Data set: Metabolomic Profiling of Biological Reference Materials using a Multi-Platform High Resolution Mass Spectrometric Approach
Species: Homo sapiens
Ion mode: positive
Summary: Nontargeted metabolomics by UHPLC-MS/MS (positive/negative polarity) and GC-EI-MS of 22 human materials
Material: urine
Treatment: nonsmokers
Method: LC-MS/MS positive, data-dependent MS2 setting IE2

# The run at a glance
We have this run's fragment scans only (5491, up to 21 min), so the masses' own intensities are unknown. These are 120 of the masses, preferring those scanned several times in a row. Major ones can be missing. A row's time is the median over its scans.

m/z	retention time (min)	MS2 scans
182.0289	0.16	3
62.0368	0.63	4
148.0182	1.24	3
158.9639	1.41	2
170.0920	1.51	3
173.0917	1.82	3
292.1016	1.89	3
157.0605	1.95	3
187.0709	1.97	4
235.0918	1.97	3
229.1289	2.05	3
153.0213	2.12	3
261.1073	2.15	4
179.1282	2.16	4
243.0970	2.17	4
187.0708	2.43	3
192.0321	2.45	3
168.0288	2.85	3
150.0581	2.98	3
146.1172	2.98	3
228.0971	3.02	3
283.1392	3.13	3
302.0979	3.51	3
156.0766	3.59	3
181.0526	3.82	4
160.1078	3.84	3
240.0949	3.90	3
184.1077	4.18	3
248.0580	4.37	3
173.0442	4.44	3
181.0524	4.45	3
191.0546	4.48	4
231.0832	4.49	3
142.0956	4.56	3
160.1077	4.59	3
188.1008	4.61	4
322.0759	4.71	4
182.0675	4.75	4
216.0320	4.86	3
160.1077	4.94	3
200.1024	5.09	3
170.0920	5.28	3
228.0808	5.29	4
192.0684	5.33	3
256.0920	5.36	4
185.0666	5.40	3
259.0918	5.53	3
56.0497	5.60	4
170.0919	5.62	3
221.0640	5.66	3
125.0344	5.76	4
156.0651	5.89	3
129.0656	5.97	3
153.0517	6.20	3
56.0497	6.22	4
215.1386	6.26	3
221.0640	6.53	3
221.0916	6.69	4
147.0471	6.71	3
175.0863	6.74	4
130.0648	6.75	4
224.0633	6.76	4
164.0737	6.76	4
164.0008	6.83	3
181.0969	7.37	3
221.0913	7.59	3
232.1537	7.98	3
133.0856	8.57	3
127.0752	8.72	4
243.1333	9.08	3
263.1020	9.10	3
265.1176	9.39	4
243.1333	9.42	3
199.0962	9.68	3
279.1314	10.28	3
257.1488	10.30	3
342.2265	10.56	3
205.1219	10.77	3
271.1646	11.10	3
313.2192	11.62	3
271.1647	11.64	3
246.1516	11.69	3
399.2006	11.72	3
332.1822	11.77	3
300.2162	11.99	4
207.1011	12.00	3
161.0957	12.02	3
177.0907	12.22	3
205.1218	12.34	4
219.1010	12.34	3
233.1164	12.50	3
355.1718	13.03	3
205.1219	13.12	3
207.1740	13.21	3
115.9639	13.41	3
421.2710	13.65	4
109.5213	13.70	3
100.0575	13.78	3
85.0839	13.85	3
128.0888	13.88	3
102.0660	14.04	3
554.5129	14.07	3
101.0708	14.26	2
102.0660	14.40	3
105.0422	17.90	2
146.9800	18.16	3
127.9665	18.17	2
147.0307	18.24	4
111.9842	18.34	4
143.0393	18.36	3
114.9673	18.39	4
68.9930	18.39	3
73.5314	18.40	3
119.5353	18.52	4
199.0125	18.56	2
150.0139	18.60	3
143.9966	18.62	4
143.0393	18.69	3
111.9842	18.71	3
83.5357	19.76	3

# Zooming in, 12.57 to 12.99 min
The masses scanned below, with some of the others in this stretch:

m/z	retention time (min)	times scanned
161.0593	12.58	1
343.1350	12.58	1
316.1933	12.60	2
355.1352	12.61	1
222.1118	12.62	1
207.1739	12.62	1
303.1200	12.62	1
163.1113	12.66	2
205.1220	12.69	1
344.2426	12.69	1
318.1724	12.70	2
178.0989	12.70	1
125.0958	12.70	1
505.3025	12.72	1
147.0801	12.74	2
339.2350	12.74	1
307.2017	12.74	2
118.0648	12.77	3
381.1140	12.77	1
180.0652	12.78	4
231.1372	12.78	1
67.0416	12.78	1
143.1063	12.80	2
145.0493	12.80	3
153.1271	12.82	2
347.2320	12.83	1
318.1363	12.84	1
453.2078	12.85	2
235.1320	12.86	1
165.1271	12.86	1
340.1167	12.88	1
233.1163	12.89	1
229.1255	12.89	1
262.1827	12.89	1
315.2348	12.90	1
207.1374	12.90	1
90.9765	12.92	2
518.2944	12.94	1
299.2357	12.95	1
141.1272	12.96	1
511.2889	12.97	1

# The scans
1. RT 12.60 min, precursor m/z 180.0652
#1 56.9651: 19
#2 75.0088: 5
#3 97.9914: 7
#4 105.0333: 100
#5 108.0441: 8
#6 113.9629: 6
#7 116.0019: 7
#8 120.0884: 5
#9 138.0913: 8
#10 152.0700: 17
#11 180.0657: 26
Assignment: [M+H]+ of C9H9NO3; best candidate, uncertain: Hippuric acid, O=C(O)CNC(=O)c1ccccc1. Estimated probability 0.57. Likely class: Benzene and substituted derivatives.
Annotated peaks: 105.0333 C7H5O+ (C2H5NO2 lost); 108.0441 C6H6NO+ (C3H4O2 lost); 152.0700 C8H10NO2+ (CO lost); 180.0657 precursor
Chance of each structure for C9H9NO3 [M+H]+: Hippuric acid, O=C(O)CNC(=O)c1ccccc1 0.57; other 0.43

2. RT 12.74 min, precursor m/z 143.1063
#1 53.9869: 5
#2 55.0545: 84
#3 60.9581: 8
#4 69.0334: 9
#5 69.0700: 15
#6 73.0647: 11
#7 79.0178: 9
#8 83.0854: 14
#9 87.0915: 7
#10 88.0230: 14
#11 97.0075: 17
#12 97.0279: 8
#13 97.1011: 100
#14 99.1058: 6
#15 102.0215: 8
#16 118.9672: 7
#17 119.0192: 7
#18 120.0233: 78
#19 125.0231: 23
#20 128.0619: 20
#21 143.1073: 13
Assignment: Likely formula C8H14O2 ([M+H]+, ion C8H15O2+). Estimated probability 0.92. Likely class: Lactones.
Annotated peaks: 55.0545 C4H7+ (C4H8O2 lost); 69.0334 C4H5O+ (C4H10O lost); 69.0700 C5H9+ (C3H6O2 lost); 73.0647 C4H9O+ (C4H6O lost); 83.0854 C6H11+ (C2H4O2 lost); 97.1011 C7H13+ (CH2O2 lost); 143.1073 precursor
Chance of each structure for C8H14O2 [M+H]+: CCCC1CCCC(=O)O1 0.16; Cyclohexylacetic acid, O=C(O)CC1CCCCC1 0.11; gamma-Octanolactone, CCCCC1CCC(=O)O1 0.05; 4,7-dimethyloxepan-2-one, CC1CCC(C)OC(=O)C1 0.05; other 0.63

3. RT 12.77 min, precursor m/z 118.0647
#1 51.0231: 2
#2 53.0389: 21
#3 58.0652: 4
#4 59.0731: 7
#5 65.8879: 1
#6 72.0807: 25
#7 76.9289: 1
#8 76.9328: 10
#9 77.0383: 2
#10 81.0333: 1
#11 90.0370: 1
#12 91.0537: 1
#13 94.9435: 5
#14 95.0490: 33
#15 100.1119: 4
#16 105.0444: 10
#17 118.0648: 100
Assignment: The ion is C8H8N+.

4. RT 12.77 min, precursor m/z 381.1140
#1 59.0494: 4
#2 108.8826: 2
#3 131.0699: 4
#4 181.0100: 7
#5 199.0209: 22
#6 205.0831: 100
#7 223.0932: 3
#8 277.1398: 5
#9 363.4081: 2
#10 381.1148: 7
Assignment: Likely formula C16H22O9 ([M+Na]+, ion C16H22NaO9+). Estimated probability 0.78.
Annotated peaks: 59.0494 C3H7O+; 131.0699 C6H11O3+; 181.0100 C6H6NaO5+; 199.0209 C6H8NaO6+ (C10H14O3 lost); 205.0831 C10H14NaO3+ (C6H8O6 lost); 381.1148 precursor

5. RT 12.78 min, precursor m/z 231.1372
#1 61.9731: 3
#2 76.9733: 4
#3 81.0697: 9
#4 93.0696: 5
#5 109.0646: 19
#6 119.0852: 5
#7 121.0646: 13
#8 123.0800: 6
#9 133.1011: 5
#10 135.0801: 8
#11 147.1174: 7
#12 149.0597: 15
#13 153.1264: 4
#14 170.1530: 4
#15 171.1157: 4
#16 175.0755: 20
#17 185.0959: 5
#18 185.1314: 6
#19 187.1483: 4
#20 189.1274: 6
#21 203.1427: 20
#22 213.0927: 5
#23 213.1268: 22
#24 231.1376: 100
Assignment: The ion is C15H19O2+. Estimated probability 0.99.
Annotated peaks: 81.0697 C6H9+ (C9H10O2 lost); 93.0696 C7H9+ (C8H10O2 lost); 109.0646 C7H9O+ (C8H10O lost); 119.0852 C9H11+ (C6H8O2 lost); 121.0646 C8H9O+ (C7H10O lost); 123.0800 C8H11O+ (C7H8O lost); 133.1011 C10H13+ (C5H6O2 lost); 135.0801 C9H11O+ (C6H8O lost); 147.1174 C11H15+ (C4H4O2 lost); 149.0597 C9H9O2+ (C6H10 lost); 171.1157 C13H15+ (C2H4O2 lost); 175.0755 C11H11O2+ (C4H8 lost); 185.0959 C13H13O+ (C2H6O lost); 185.1314 C14H17+ (CH2O2 lost); 187.1483 C14H19+ (CO2 lost); 189.1274 C13H17O+ (C2H2O lost); 203.1427 C14H19O+ (CO lost); 213.1268 C15H17O+ (H2O lost); 231.1376 precursor

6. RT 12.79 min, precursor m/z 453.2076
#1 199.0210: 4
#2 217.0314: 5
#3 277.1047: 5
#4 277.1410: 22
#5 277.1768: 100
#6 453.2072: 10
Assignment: Likely formula C21H34O9 ([M+Na]+, ion C21H34NaO9+). Estimated probability 0.86.
Annotated peaks: 199.0210 C6H8NaO6+; 217.0314 C6H10NaO7+; 277.1047 C13H18NaO5+ (C8H16O4 lost); 277.1410 C14H22NaO4+ (C7H12O5 lost); 277.1768 C15H26NaO3+ (C6H8O6 lost); 453.2072 precursor

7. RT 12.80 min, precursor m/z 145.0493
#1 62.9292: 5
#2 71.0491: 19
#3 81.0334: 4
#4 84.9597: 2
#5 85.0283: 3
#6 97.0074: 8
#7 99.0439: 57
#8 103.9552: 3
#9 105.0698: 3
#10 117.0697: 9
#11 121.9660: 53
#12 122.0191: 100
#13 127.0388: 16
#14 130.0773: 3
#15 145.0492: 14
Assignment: The ion is C6H9O4+. Much of the strong signal is not assigned to this ion.

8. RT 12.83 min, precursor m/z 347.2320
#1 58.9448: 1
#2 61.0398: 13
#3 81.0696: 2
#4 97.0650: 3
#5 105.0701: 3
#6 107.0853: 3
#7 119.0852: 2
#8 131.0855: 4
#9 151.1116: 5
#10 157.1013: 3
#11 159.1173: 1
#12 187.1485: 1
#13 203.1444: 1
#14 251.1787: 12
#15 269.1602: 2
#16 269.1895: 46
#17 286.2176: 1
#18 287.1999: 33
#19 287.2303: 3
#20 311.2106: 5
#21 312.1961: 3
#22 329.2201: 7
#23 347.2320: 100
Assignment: Likely formula C20H30N2O3 ([M+H]+, ion C20H31N2O3+). Estimated probability 0.91. Likely class: Steroids and steroid derivatives.
Annotated peaks: 81.0696 C6H9+; 97.0650 C6H9O+; 105.0701 C8H9+; 107.0853 C8H11+; 131.0855 C10H11+; 151.1116 C10H15O+ (C10H16N2O2 lost); 157.1013 C12H13+ (C8H18N2O3 lost); 251.1787 C19H23+; 269.1895 C19H25O+ (CH6N2O2 lost); 287.1999 C19H27O2+ (CH4N2O lost); 311.2106 C20H27N2O+ (2 H2O lost); 312.1961 C20H26NO2+ (H2O + NH3 lost); 347.2320 precursor
Chance of each structure for C20H30N2O3 [M+H]+: CC12CC(O)C3C(CCC4=CC(NC(N)=O)CCC43C)C1CCC2=O 0.15; other 0.85

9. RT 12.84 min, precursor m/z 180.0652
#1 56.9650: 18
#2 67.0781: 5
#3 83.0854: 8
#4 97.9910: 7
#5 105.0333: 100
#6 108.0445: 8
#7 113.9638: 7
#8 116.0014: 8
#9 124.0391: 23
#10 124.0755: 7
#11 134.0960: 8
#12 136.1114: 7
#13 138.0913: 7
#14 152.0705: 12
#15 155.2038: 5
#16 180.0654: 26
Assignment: Tentative composition C9H10NO3+. This scan alone may not settle the call. Estimated probability 0.86.
Annotated peaks: 105.0333 C7H5O+ (C2H5NO2 lost); 108.0445 C6H6NO+ (C3H4O2 lost); 124.0391 C6H6NO2+ (C3H4O lost); 124.0755 C7H10NO+ (C2O2 lost); 152.0705 C8H10NO2+ (CO lost); 180.0654 precursor
Chance of each structure for C9H9NO3 [M+H]+: Hippuric acid, O=C(O)CNC(=O)c1ccccc1 0.23; other 0.77

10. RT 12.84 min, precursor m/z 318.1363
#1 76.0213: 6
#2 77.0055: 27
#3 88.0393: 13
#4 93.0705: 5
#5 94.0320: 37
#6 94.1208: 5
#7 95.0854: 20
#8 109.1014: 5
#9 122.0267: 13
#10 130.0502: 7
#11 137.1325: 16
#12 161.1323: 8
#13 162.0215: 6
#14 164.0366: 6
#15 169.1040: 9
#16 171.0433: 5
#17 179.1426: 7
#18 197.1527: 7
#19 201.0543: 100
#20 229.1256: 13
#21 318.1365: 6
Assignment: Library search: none. Formula candidates: C14H24NO5S+, score 0.15. By mass alone: 161.1323 C12H17+, 137.1325 C10H17+, 130.0502 C5H8NO3+, 95.0854 C7H11+, 88.0393 C3H6NO2+.

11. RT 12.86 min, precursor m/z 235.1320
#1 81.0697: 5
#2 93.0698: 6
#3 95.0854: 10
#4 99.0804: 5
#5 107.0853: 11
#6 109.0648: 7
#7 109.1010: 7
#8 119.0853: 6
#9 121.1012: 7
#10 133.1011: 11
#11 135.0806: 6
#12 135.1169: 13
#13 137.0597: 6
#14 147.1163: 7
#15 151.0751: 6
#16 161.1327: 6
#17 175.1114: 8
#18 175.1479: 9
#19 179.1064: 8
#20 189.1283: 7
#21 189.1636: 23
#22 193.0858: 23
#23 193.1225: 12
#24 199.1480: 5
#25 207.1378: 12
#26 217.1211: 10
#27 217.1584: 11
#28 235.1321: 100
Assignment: The ion is C14H19O3+. Estimated probability 0.97.
Annotated peaks: 81.0697 C6H9+ (C8H10O3 lost); 93.0698 C7H9+ (C7H10O3 lost); 95.0854 C7H11+ (C7H8O3 lost); 99.0804 C6H11O+ (C8H8O2 lost); 107.0853 C8H11+ (C6H8O3 lost); 109.0648 C7H9O+ (C7H10O2 lost); 109.1010 C8H13+ (C6H6O3 lost); 119.0853 C9H11+ (C5H8O3 lost); 121.1012 C9H13+ (C5H6O3 lost); 133.1011 C10H13+ (C4H6O3 lost); 135.0806 C9H11O+ (C5H8O2 lost); 135.1169 C10H15+ (C4H4O3 lost); 137.0597 C8H9O2+ (C6H10O lost); 147.1163 C11H15+ (C3H4O3 lost); 151.0751 C9H11O2+ (C5H8O lost); 161.1327 C12H17+ (C2H2O3 lost); 175.1114 C12H15O+ (C2H4O2 lost); 179.1064 C11H15O2+ (C3H4O lost); 193.0858 C11H13O3+ (C3H6 lost); 193.1225 C12H17O2+ (C2H2O lost); 207.1378 C13H19O2+ (CO lost); 217.1211 C14H17O2+ (H2O lost); 235.1321 precursor

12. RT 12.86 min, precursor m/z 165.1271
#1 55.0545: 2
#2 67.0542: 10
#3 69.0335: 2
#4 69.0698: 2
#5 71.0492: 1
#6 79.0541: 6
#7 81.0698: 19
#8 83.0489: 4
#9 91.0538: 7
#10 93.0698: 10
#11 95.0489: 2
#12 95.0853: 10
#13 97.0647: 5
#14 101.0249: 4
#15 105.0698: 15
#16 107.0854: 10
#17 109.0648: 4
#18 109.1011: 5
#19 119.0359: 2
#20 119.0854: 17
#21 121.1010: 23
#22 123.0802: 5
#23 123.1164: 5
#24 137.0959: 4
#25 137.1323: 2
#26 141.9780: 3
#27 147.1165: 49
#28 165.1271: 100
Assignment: The ion is C11H17O+. Estimated probability 1.00. Likely class: Organooxygen compounds.
Annotated peaks: 67.0542 C5H7+ (C6H10O lost); 79.0541 C6H7+ (C5H10O lost); 81.0698 C6H9+ (C5H8O lost); 83.0489 C5H7O+ (C6H10 lost); 91.0538 C7H7+ (C4H10O lost); 93.0698 C7H9+ (C4H8O lost); 95.0489 C6H7O+ (C5H10 lost); 95.0853 C7H11+ (C4H6O lost); 97.0647 C6H9O+ (C5H8 lost); 105.0698 C8H9+ (C3H8O lost); 107.0854 C8H11+ (C3H6O lost); 109.0648 C7H9O+ (C4H8 lost); 109.1011 C8H13+ (C3H4O lost); 119.0854 C9H11+ (C2H6O lost); 121.1010 C9H13+ (C2H4O lost); 123.0802 C8H11O+ (C3H6 lost); 123.1164 C9H15+ (C2H2O lost); 137.0959 C9H13O+ (C2H4 lost); 147.1165 C11H15+ (H2O lost); 165.1271 precursor

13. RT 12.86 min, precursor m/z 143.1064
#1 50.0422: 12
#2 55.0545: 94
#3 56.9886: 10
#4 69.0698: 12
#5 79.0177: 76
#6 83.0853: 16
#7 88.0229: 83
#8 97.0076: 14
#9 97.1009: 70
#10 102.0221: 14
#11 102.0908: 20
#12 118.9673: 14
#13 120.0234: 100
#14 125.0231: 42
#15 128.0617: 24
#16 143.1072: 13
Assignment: Likely formula C8H14O2 ([M+H]+, ion C8H15O2+).

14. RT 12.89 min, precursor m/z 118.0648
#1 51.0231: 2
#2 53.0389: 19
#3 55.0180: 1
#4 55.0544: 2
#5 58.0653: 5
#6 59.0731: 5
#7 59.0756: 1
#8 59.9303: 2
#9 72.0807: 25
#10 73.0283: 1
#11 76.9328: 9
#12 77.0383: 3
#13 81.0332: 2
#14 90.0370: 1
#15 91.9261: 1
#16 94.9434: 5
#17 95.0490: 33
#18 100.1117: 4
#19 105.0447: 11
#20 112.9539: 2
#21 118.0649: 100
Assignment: The ion is C8H8N+.

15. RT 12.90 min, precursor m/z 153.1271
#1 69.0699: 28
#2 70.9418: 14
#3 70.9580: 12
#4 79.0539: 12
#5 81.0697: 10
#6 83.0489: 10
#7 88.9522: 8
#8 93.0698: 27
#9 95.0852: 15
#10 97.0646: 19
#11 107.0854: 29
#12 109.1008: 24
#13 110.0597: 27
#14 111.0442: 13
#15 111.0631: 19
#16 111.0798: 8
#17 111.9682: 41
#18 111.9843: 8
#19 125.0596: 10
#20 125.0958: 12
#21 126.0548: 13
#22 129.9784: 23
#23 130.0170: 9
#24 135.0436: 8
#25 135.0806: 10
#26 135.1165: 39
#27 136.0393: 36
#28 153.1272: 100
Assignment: The ion is C10H17O+. Estimated probability 1.00.
Annotated peaks: 69.0699 C5H9+ (C5H8O lost); 79.0539 C6H7+ (C4H10O lost); 81.0697 C6H9+ (C4H8O lost); 83.0489 C5H7O+ (C5H10 lost); 93.0698 C7H9+ (C3H8O lost); 95.0852 C7H11+ (C3H6O lost); 97.0646 C6H9O+ (C4H8 lost); 107.0854 C8H11+ (C2H6O lost); 109.1008 C8H13+ (C2H4O lost); 111.0798 C7H11O+ (C3H6 lost); 125.0958 C8H13O+ (C2H4 lost); 135.1165 C10H15+ (H2O lost); 153.1272 precursor
Chance of each structure for C10H16O [M+H]+: Pulegone, CC(C)=C1CCC(C)CC1=O 0.12; Isopulegone, C=C(C)C1CCC(C)CC1=O 0.11; Carveol, C=C(C)C1CC=C(C)C(O)C1 0.11; dihydrocarvone, C=C(C)C1CCC(C)C(=O)C1 0.10; other 0.56

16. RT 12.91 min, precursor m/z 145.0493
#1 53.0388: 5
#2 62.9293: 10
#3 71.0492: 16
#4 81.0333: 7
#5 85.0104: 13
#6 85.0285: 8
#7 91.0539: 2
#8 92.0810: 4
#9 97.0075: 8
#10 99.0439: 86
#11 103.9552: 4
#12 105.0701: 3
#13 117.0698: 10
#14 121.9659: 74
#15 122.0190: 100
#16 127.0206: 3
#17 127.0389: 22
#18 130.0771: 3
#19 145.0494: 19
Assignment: The ion is C6H9O4+. Much of the strong signal is not assigned to this ion.

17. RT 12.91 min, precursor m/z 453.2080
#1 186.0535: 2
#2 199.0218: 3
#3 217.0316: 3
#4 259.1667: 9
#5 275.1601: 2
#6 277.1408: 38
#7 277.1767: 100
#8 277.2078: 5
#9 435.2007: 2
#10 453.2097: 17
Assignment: Likely formula C21H34O9 ([M+Na]+, ion C21H34NaO9+). Estimated probability 0.85.
Annotated peaks: 259.1667 C15H24NaO2+ (C6H10O7 lost); 277.1408 C14H22NaO4+ (C7H12O5 lost); 277.1767 C15H26NaO3+ (C6H8O6 lost); 453.2097 precursor

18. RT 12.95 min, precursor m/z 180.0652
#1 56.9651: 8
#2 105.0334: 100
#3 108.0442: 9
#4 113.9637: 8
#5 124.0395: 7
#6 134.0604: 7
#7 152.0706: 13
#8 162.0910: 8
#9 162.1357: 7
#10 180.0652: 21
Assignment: [M+H]+ of C9H9NO3; probably Hippuric acid, O=C(O)CNC(=O)c1ccccc1 or a near isomer. Estimated probability 0.75. Likely class: Benzene and substituted derivatives.
Annotated peaks: 105.0334 C7H5O+ (C2H5NO2 lost); 108.0442 C6H6NO+ (C3H4O2 lost); 124.0395 C6H6NO2+ (C3H4O lost); 134.0604 C8H8NO+ (CH2O2 lost); 152.0706 C8H10NO2+ (CO lost); 180.0652 precursor
Chance of each structure for C9H9NO3 [M+H]+: Hippuric acid, O=C(O)CNC(=O)c1ccccc1 0.43; other 0.57

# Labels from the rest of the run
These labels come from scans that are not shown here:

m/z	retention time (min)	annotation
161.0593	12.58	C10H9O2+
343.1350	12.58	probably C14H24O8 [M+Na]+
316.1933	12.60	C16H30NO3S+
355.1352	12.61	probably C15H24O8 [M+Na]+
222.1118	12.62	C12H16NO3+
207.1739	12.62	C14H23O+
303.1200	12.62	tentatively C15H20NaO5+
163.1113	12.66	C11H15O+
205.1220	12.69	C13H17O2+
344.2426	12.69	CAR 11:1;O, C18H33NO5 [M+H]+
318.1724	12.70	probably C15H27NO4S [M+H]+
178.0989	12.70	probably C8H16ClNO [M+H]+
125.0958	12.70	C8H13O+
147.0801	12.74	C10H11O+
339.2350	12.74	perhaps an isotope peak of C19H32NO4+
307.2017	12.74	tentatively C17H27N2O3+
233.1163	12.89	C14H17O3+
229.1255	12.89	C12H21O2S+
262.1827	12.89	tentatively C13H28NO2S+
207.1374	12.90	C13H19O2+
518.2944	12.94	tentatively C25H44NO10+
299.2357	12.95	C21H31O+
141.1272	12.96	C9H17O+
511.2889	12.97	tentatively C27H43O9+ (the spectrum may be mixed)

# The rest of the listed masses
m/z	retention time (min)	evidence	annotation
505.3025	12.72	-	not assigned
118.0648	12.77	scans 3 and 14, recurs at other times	probably C8H8N+ (perhaps background, or a peak's tail)
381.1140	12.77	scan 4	probably C16H22O9 [M+Na]+
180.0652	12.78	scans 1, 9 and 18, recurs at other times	likely Hippuric acid or an isomer, C9H9NO3 [M+H]+ (perhaps background, or a peak's tail)
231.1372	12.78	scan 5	C15H19O2+
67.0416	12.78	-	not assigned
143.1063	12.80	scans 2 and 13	probably C8H14O2 [M+H]+
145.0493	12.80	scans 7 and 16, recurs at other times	probably C6H9O4+ (the spectrum may be mixed) (perhaps background, or a peak's tail)
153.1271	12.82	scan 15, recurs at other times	C10H17O+ (perhaps background, or a peak's tail)
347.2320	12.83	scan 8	probably C20H30N2O3 [M+H]+
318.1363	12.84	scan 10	not assigned
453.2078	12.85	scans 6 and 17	probably C21H34O9 [M+Na]+
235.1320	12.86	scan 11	C14H19O3+
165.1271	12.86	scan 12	C11H17O+
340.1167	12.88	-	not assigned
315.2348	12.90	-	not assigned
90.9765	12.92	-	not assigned